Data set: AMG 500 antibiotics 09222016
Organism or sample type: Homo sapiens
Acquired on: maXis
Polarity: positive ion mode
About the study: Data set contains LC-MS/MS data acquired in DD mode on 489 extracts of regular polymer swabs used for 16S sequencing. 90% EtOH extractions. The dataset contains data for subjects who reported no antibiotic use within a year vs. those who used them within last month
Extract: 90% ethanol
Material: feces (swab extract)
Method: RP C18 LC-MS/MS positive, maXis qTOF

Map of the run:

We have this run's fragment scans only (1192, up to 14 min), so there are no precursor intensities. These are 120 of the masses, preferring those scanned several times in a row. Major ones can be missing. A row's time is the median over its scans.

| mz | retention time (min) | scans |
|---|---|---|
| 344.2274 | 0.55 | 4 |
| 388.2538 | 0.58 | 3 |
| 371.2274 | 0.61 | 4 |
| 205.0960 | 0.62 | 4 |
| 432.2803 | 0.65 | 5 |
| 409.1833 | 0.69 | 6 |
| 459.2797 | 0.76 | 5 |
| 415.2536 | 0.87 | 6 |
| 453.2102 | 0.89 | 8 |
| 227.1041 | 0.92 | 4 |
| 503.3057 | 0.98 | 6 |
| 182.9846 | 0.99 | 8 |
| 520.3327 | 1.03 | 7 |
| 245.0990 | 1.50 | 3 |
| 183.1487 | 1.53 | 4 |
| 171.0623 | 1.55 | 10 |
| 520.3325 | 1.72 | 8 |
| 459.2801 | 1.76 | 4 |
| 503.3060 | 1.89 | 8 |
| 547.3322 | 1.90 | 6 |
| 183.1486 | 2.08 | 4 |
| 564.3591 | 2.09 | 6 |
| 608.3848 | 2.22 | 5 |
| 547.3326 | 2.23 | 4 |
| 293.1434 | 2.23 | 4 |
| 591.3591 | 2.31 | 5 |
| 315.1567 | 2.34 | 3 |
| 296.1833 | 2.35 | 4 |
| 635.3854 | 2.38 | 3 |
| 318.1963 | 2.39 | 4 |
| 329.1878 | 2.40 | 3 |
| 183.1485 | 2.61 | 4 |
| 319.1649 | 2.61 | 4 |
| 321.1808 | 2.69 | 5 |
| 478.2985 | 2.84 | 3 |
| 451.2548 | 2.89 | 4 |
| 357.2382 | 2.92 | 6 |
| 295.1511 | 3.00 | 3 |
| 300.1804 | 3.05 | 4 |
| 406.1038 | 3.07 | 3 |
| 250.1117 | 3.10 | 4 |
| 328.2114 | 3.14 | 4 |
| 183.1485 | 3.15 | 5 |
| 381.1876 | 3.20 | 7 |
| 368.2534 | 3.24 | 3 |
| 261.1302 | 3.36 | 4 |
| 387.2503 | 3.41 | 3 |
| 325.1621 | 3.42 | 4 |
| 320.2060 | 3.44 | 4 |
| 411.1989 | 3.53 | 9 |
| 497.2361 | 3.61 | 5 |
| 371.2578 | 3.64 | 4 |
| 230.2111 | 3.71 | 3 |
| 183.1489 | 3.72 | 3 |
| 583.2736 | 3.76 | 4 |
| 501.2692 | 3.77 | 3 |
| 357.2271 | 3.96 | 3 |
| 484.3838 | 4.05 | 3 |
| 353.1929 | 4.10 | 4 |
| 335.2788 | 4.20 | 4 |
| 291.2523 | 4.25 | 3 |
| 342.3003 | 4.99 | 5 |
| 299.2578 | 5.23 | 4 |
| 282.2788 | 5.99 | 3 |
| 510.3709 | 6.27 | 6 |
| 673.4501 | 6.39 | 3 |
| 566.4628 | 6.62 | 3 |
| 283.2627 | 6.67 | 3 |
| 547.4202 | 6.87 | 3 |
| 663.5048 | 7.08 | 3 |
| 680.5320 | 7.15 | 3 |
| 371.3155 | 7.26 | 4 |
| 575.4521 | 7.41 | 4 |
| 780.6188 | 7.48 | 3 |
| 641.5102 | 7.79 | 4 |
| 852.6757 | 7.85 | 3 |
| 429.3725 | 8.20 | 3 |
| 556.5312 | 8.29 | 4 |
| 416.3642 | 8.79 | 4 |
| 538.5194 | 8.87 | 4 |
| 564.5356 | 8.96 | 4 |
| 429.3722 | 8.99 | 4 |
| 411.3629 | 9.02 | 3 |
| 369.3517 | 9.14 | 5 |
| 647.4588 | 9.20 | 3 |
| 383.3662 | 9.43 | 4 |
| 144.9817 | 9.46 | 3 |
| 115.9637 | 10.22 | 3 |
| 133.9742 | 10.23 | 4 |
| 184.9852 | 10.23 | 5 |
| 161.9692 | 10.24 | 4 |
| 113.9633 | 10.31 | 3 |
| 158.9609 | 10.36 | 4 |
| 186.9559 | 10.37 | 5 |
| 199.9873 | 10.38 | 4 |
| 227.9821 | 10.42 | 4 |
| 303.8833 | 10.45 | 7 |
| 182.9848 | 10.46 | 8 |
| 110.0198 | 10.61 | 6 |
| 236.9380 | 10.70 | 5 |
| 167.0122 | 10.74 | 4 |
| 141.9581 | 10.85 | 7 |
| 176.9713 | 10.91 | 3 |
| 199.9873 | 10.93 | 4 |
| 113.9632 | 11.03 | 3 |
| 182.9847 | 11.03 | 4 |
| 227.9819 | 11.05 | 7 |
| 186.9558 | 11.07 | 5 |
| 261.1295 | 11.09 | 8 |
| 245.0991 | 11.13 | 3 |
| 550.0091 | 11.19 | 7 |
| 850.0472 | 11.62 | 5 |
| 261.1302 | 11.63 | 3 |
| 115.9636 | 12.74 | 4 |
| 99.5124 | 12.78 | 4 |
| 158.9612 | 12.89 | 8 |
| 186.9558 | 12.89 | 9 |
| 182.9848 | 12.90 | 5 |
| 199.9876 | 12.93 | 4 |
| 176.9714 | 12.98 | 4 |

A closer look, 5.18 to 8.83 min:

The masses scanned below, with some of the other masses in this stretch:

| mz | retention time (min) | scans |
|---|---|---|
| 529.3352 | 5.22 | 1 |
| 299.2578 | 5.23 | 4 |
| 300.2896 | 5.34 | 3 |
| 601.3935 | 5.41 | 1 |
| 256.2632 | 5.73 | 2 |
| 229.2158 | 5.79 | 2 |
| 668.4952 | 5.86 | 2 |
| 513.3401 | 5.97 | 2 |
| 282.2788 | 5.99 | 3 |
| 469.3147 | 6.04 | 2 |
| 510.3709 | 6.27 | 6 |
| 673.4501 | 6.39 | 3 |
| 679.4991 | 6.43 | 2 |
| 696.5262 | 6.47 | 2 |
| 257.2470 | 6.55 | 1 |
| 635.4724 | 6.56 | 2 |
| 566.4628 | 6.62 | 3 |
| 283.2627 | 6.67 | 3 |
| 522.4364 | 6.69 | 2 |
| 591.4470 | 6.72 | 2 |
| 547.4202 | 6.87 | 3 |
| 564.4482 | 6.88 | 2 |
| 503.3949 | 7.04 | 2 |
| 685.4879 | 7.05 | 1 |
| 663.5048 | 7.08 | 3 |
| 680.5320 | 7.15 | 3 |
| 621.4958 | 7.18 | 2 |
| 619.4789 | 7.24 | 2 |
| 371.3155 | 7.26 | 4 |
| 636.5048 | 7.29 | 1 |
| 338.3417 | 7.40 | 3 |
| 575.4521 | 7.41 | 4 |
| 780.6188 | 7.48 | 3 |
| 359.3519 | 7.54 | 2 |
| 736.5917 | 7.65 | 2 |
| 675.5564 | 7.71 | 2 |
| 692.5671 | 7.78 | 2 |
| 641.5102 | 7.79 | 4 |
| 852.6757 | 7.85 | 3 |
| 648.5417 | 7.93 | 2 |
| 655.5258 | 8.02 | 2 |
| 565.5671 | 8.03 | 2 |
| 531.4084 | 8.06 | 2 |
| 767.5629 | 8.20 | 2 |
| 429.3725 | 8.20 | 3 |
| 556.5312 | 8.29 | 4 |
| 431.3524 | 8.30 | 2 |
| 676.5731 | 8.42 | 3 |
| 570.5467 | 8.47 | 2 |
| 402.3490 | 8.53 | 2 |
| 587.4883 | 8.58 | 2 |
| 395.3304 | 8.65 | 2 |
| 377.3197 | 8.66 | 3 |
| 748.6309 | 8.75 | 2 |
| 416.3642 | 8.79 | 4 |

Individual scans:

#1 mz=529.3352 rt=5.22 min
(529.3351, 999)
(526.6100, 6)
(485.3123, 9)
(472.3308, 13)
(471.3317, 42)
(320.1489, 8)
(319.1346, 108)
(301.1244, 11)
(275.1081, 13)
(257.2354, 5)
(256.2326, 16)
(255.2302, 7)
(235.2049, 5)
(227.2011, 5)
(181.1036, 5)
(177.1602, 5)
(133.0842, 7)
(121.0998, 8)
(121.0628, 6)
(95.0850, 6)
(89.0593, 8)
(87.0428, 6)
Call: C26H50NaO9+; most likely C26H50O9 as [M+Na]+. No structure assigned.
Assigned peaks: 87.0428 = C4H7O2+; 89.0593 = C4H9O2+; 95.0850 = C7H11+; 121.0628 = C6H10NaO+; 121.0998 = C9H13+; 235.2049 = C16H27O+; 255.2302 = C16H31O2+; 275.1081 = C10H20NaO7+; 301.1244 = C12H22NaO7+; 319.1346 = C12H24NaO8+; 471.3317 = C26H47O7+; 529.3351 = C26H50NaO9+ precursor
Candidates for C26H50O9 [M+Na]+, with the chance of each: CCCCCCCCCCCCCC(=O)OCCOCCOCCOCCOCCOCC(=O)O (in silico): 0.21; not listed: 0.79

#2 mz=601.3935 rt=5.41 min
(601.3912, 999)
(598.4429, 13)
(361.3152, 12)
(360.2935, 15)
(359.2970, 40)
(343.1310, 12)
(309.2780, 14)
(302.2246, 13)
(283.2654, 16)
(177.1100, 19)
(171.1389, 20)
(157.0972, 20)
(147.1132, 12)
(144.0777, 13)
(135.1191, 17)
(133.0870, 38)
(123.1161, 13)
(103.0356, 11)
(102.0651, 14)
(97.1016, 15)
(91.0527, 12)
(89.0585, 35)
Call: Low-mass fragments fit 123.1161 C9H15+, 97.1016 C7H13+. Formula: undetermined. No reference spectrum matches.

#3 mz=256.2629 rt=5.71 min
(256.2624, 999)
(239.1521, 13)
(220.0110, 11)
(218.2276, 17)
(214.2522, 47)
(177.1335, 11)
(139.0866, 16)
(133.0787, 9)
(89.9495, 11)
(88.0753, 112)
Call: C16H34NO+; most likely C16H33NO as [M+H]+. No structure assigned.
Assigned peaks: 88.0753 = C4H10NO+ loss of C12H24; 214.2522 = C14H32N+ loss of C2H2O; 256.2624 = C16H34NO+ precursor
Candidates for C16H33NO [M+H]+, with the chance of each: Palmitamide, CCCCCCCCCCCCCCCC(N)=O: 0.11; not listed: 0.89

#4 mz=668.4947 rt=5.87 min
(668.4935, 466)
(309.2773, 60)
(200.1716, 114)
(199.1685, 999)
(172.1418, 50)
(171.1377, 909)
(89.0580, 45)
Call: Tentatively CCCCCCCCCC(=O)OCCOCCOCCOCCOCCOCCOCCOCCOC(=O)CCCCCCC (C34H66O11, [M+NH4]+).
Assigned peaks: 171.1377 = C10H19O2+; 199.1685 = C12H23O2+; 309.2773 = C20H37O2+; 668.4935 = C34H70NO11+ precursor
Candidates for C34H66O11 [M+NH4]+, with the chance of each: CCCCCCCCCC(=O)OCCOCCOCCOCCOCCOCCOCCOCCOC(=O)CCCCCCC: 0.51; CCCCCCCCCC(=O)OCCOCCOCCOCCOCCOCCOCCOCCOC(=O)C(CC)CCCC: 0.18; not listed: 0.31

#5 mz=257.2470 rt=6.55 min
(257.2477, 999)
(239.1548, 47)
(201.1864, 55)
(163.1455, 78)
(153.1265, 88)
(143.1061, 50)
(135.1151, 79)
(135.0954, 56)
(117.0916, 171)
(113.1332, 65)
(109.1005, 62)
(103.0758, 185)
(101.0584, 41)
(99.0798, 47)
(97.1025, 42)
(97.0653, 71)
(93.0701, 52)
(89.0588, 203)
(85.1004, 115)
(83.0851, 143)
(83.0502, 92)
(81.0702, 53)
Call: The ion is C16H33O2+. Class: Fatty Acyls.
Assigned peaks: 81.0702 = C6H9+; 83.0851 = C6H11+ loss of C10H22O2; 85.1004 = C6H13+ loss of C10H20O2; 93.0701 = C7H9+; 97.0653 = C6H9O+; 99.0798 = C6H11O+ loss of C10H22O; 103.0758 = C5H11O2+ loss of C11H22; 109.1005 = C8H13+; 117.0916 = C6H13O2+ loss of C10H20; 143.1061 = C8H15O2+ loss of C8H18; 257.2477 = C16H33O2+ precursor
Candidates for C16H32O2 [M+H]+, with the chance of each: Methyl pentadecanoate, CCCCCCCCCCCCCCC(=O)OC: 0.47; Tetradecyl acetate, CCCCCCCCCCCCCCOC(C)=O: 0.04; not listed: 0.49

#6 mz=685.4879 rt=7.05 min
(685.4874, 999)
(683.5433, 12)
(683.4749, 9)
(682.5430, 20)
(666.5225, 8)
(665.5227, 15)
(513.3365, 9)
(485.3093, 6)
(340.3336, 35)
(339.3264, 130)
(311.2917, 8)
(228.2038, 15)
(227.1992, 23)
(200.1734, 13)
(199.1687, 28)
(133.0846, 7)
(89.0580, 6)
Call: [M+Na]+ of C36H70O10; a weak lead is CCCCCCCCCCCC(=O)OCCOCCOCCOCCOCCOCCOCCOC(=O)CCCCCCCCC or something close to it.
Assigned peaks: 199.1687 = C12H23O2+; 227.1992 = C14H27O2+; 339.3264 = C22H43O2+; 485.3093 = C24H46NaO8+; 513.3365 = C26H50NaO8+ loss of C10H20O2; 685.4874 = C36H70NaO10+ precursor

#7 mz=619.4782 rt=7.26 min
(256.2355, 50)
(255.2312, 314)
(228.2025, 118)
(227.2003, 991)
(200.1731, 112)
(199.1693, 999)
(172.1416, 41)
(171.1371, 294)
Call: The ion is C34H67O9+. This ion alone may not settle the call.
Assigned peaks: 171.1371 = C10H19O2+; 199.1693 = C12H23O2+; 227.2003 = C14H27O2+; 255.2312 = C16H31O2+

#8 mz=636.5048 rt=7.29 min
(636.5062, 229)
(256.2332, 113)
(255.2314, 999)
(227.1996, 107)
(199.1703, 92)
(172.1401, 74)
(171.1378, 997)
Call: C34H70NO9+; most likely C34H66O9 as [M+NH4]+. No structure assigned.
Assigned peaks: 171.1378 = C10H19O2+; 227.1996 = C14H27O2+; 255.2314 = C16H31O2+; 636.5062 = C34H70NO9+ precursor
Candidates for C34H66O9 [M+NH4]+, with the chance of each: CCCCCCCCCCCCCC(=O)OCCOCCOCCOCCOCCOCCOC(=O)CCCCCCC (in silico): 0.20; CCCCCCCCCCCC(=O)OCCOCCOCCOCCOCCOCCOC(=O)CCCCCCCCC: 0.03; not listed: 0.77

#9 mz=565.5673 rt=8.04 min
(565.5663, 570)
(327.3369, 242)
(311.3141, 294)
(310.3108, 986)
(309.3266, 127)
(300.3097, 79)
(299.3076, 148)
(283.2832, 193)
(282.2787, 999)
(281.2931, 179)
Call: [M+H]+ of C36H72N2O2; probably N-[2-(hexadecanoylamino)ethyl]octadecanamide, CCCCCCCCCCCCCCCCCC(=O)NCCNC(=O)CCCCCCCCCCCCCCC or a near isomer.
Assigned peaks: 281.2931 = C18H37N2+; 282.2787 = C18H36NO+; 309.3266 = C20H41N2+; 310.3108 = C20H40NO+; 327.3369 = C20H43N2O+; 565.5663 = C36H73N2O2+ precursor

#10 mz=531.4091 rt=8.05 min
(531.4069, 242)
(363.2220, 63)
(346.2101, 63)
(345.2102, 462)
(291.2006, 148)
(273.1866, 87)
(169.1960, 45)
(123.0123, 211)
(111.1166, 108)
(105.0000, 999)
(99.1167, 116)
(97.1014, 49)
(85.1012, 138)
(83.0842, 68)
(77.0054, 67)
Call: C30H59O5S+; most likely C30H58O5S as [M+H]+. No structure assigned. This scan alone may not settle the call.
Assigned peaks: 77.0054 = C2H5OS+; 85.1012 = C6H13+; 97.1014 = C7H13+; 99.1167 = C7H15+; 105.0000 = C3H5O2S+; 111.1166 = C8H15+; 273.1866 = C15H29O2S+; 531.4069 = C30H59O5S+ precursor
Candidates for C30H58O5S [M+H]+, with the chance of each: Didodecyl 3,3'-sulphinylbispropionate, CCCCCCCCCCCCOC(=O)CC[S+]([O-])CCC(=O)OCCCCCCCCCCCC: 0.17; CCCCCCCCCCCCOC(=O)CCSCCC(=O)OCCCCCCC(O)CCCCC: 0.13; not listed: 0.70

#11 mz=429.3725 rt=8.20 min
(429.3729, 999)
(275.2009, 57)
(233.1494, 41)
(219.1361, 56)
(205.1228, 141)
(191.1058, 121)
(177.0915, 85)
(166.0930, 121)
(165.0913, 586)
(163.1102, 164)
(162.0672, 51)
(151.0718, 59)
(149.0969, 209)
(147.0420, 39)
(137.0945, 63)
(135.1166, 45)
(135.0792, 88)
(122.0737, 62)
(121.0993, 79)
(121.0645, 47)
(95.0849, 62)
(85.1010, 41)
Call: The ion is C29H49O2+. This scan alone may not settle the call.

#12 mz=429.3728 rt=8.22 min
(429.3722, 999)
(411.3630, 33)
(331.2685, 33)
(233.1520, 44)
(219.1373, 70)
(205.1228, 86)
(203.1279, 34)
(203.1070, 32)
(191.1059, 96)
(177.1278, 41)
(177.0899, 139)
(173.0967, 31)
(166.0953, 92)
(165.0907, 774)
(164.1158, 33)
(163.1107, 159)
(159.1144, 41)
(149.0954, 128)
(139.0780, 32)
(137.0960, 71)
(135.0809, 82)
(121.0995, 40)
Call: C29H49O2+; most likely C29H48O2 as [M+H]+. No structure assigned. Class: Prenol lipids.
Assigned peaks: 135.0809 = C9H11O+; 137.0960 = C9H13O+; 149.0954 = C10H13O+; 163.1107 = C11H15O+; 165.0907 = C10H13O2+; 177.0899 = C11H13O2+; 177.1278 = C12H17O+; 191.1059 = C12H15O2+; 203.1070 = C13H15O2+; 219.1373 = C14H19O2+; 233.1520 = C15H21O2+ loss of C14H28; 429.3722 = C29H49O2+ precursor

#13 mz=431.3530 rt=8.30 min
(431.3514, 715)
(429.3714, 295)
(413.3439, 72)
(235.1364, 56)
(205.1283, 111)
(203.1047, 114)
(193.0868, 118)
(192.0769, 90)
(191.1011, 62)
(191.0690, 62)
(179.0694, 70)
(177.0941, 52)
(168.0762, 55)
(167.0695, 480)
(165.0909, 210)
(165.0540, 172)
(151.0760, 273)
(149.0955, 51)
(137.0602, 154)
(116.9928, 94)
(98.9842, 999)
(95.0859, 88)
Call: Tentative composition C28H47O3+. This scan alone may not settle the call.

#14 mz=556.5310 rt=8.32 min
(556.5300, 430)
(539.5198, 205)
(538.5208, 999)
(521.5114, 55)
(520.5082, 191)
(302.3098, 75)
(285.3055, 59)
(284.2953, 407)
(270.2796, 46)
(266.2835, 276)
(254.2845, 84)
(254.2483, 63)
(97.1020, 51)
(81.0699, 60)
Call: The ion is C34H70NO4+.

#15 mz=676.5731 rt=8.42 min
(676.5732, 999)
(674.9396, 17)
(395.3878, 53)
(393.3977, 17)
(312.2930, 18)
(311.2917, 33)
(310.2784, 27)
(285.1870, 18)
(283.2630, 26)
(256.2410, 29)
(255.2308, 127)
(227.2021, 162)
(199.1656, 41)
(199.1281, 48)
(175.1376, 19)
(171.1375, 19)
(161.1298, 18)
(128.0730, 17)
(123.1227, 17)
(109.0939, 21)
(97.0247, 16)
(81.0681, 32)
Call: Tentative composition C38H78NO8+. This ion alone may not settle the call.

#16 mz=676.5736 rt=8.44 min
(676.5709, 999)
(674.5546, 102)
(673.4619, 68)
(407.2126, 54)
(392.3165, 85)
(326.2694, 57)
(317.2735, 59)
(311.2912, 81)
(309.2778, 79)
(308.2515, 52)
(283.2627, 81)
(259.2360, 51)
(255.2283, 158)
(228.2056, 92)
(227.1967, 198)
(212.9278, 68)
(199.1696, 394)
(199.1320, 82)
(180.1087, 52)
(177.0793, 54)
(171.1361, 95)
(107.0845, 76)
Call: Low-mass fragments fit 107.0845 C8H11+. Formula: undetermined. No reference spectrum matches.

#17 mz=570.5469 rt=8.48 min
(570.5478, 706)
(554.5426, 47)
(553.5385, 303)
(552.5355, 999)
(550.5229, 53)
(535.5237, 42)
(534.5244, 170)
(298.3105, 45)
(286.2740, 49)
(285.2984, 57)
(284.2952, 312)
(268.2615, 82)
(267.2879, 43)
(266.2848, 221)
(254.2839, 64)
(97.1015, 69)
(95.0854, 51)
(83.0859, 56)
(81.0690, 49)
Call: Precursor loses H2O to 552.5355, 2 H2O to 534.5244. Low-mass fragments fit 97.1015 C7H13+, 95.0854 C7H11+, 83.0859 C6H11+. Formula: undetermined. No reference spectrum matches.

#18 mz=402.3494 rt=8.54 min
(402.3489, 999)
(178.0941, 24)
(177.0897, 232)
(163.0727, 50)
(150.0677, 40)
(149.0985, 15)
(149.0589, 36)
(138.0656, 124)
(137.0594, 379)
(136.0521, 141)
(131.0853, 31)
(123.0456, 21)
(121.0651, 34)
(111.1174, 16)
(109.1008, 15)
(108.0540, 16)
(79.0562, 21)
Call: Low-mass fragments fit 131.0853 C10H11+, 121.0651 C8H9O+. Candidate ion formulas, none certain: C23H49NO2P+, score 0.08. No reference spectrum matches.

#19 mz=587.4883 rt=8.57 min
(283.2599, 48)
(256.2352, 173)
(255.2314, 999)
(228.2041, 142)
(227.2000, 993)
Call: Tentative composition C34H67O7+.
Assigned peaks: 227.2000 = C14H27O2+; 255.2314 = C16H31O2+

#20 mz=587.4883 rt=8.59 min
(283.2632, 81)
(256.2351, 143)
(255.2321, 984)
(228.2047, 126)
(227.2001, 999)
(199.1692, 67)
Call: Tentative composition C34H67O7+.
Assigned peaks: 199.1692 = C12H23O2+; 227.2001 = C14H27O2+; 255.2321 = C16H31O2+; 283.2632 = C18H35O2+

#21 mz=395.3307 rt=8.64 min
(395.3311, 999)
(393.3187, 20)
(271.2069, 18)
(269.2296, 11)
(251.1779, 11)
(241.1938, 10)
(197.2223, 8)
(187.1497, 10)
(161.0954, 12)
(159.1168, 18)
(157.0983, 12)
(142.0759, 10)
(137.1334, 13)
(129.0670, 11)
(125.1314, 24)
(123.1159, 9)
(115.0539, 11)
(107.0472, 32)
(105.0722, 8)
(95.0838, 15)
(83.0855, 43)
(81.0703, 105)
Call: Tentative composition C28H43O+.
Assigned peaks: 81.0703 = C6H9+; 83.0855 = C6H11+; 115.0539 = C9H7+; 123.1159 = C9H15+; 125.1314 = C9H17+; 159.1168 = C12H15+; 161.0954 = C11H13O+; 241.1938 = C18H25+ loss of C10H18O; 251.1779 = C19H23+ loss of C9H20O; 395.3311 = C28H43O+ precursor
Candidates, with the chance of each: Cerevisterol, CC(C)C(C)C=CC(C)C1CCC2C3=CC(O)C4(O)CC(O)CCC4(C)C3CCC21C as [M+H-2H2O]+: 0.25; CC(C)C(C)C=CC(C)C1CCC2C3=CC(=O)C45CC4CCC5(C)C3CCC21C as [M+H]+: 0.11; Hatomasterol, CC(C)C(C)C=CC(C)C1CCC2C3C(O)C(O)C45CC(O)CCC4(C5)C3CCC12C as [M+H-2H2O]+: 0.06; CC(C)C(C)C=CC(C)C1CCC2C3=CC(=O)C4CC=CCC4(C)C3CCC21C as [M+H]+: 0.05; not listed: 0.53

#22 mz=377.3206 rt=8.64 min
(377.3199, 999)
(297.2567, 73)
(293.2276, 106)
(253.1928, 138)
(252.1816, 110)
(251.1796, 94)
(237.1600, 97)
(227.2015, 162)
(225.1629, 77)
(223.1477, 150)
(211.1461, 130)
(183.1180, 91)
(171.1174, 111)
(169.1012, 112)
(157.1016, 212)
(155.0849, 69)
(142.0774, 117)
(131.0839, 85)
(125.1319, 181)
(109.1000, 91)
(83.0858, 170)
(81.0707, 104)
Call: Tentative composition C28H41+.

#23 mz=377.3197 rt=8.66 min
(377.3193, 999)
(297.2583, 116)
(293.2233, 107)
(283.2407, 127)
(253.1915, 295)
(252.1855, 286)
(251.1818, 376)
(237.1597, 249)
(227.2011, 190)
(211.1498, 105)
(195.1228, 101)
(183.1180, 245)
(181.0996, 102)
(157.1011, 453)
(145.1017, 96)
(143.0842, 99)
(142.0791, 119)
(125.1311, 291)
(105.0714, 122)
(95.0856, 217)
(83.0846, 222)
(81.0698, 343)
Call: Tentative composition C28H41+. This scan alone may not settle the call.

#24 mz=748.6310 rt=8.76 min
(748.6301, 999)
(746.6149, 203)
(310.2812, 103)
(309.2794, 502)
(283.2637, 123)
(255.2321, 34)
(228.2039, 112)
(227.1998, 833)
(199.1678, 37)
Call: [M+NH4]+ of C42H82O9; probably CCCCCCCCCCCCCCCCCC(=O)OCCOCCOCCOCCOCCOCCOC(=O)CCCCCCCCCCC or a near isomer.
Assigned peaks: 199.1678 = C12H23O2+; 227.1998 = C14H27O2+; 255.2321 = C16H31O2+; 283.2637 = C18H35O2+; 309.2794 = C20H37O2+; 748.6301 = C42H86NO9+ precursor

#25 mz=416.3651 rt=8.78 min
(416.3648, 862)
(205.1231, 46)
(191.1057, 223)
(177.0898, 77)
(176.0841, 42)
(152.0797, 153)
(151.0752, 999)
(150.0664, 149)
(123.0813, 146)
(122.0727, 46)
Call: Candidate ion formulas, none certain: C24H51NO2P+, score 0.14. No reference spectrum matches.

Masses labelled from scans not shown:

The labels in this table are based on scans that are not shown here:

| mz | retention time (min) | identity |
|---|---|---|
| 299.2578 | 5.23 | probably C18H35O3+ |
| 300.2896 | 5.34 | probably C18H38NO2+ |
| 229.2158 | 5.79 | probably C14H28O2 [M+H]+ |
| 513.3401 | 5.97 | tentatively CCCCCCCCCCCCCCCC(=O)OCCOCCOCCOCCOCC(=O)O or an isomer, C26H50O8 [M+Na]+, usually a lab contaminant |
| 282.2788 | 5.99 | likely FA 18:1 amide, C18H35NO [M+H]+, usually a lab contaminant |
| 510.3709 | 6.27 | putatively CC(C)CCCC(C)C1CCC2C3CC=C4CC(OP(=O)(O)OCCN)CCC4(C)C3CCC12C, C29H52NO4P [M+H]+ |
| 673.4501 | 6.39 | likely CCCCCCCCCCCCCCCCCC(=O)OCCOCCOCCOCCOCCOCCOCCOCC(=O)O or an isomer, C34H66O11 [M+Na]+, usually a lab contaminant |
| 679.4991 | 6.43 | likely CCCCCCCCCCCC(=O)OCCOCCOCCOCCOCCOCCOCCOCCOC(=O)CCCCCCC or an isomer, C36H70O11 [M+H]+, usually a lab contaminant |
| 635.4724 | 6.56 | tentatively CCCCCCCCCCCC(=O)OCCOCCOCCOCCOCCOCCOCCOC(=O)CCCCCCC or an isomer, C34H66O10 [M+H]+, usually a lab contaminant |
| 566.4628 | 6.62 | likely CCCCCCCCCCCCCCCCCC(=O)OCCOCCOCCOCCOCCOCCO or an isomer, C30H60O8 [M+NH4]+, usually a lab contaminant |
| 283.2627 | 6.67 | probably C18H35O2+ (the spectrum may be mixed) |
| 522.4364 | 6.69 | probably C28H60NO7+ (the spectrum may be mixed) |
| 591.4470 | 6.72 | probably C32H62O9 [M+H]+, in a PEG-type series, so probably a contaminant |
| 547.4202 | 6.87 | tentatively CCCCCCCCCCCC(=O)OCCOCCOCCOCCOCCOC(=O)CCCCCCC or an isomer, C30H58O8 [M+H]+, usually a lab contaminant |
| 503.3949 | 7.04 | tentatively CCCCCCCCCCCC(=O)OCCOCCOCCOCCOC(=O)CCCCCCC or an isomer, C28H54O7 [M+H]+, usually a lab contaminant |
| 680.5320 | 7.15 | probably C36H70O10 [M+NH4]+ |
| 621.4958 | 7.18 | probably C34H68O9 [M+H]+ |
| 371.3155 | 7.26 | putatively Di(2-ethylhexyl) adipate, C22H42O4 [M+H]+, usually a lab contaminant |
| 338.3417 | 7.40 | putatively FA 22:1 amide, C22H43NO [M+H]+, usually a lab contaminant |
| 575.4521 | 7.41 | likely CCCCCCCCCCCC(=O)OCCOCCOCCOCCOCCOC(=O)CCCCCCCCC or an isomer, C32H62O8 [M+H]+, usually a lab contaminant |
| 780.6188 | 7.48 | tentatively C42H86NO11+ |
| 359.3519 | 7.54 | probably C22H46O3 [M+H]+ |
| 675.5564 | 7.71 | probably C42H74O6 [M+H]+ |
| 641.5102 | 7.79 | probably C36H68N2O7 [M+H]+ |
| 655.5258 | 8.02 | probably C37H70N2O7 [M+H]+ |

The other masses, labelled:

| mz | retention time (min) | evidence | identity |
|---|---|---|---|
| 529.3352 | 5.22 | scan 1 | probably C26H50O9 [M+Na]+ |
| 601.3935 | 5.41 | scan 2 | unlabelled |
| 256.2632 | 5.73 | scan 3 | probably C16H33NO [M+H]+ |
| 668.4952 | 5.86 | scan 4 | tentatively CCCCCCCCCC(=O)OCCOCCOCCOCCOCCOCCOCCOCCOC(=O)CCCCCCC, C34H66O11 [M+NH4]+, usually a lab contaminant |
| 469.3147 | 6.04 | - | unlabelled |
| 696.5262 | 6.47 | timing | probably [M+NH4]+ of the molecule that gives 679.4991 (C36H70O11), usually a lab contaminant |
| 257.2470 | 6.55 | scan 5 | C16H33O2+ |
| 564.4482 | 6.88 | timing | probably [M+NH4]+ of the molecule that gives 547.4202 (tentatively CCCCCCCCCCCC(=O)OCCOCCOCCOCCOCCOC(=O)CCCCCCC or an isomer), usually a lab contaminant |
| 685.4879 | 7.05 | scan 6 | tentatively CCCCCCCCCCCC(=O)OCCOCCOCCOCCOCCOCCOCCOC(=O)CCCCCCCCC or an isomer, C36H70O10 [M+Na]+, usually a lab contaminant |
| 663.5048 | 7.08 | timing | probably [M+H]+ of the molecule that gives 685.4879 (C36H70O10), usually a lab contaminant |
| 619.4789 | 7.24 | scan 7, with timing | probably [M+H]+ of the molecule that gives 636.5048 (C34H66O9) |
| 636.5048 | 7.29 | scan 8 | probably C34H66O9 [M+NH4]+ |
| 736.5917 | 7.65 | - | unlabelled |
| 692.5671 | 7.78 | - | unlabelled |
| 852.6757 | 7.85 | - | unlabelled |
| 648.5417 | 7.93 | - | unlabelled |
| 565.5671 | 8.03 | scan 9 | likely N-[2-(hexadecanoylamino)ethyl]octadecanamide or an isomer, C36H72N2O2 [M+H]+, usually a lab contaminant |
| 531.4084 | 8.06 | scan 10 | probably C30H58O5S [M+H]+ |
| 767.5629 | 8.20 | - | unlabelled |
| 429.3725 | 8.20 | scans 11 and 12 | probably C29H48O2 [M+H]+ |
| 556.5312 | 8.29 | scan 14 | probably C34H70NO4+ |
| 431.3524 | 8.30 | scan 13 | tentatively C28H47O3+ |
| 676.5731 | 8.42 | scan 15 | tentatively C38H78NO8+ |
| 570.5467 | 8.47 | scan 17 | unlabelled |
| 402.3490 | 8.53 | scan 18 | unlabelled |
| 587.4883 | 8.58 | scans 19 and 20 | tentatively C34H67O7+ |
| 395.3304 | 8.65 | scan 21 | tentatively C28H43O+ |
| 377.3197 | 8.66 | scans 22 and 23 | tentatively C28H41+ |
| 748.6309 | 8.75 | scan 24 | likely CCCCCCCCCCCCCCCCCC(=O)OCCOCCOCCOCCOCCOCCOC(=O)CCCCCCCCCCC or an isomer, C42H82O9 [M+NH4]+, usually a lab contaminant |
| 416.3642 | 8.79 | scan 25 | unlabelled |

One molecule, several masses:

- At 6.43 min, 2 masses probably come from one molecule, likely CCCCCCCCCCCC(=O)OCCOCCOCCOCCOCCOCCOCCOCCOC(=O)CCCCCCC or an isomer (C36H70O11), usually a lab contaminant: 679.4991 [M+H]+ and 696.5262 [M+NH4]+.
- At 6.87 min, 2 masses probably come from one molecule, tentatively CCCCCCCCCCCC(=O)OCCOCCOCCOCCOCCOC(=O)CCCCCCC or an isomer (C30H58O8), usually a lab contaminant: 547.4202 [M+H]+ and 564.4482 [M+NH4]+.
- At 7.05 min, 2 masses probably come from one molecule, tentatively CCCCCCCCCCCC(=O)OCCOCCOCCOCCOCCOCCOCCOC(=O)CCCCCCCCC or an isomer (C36H70O10), usually a lab contaminant: 685.4879 [M+Na]+ and 663.5048 [M+H]+.
- At 7.29 min, 2 masses probably come from one molecule, C34H66O9: 636.5048 [M+NH4]+ and 619.4789 [M+H]+.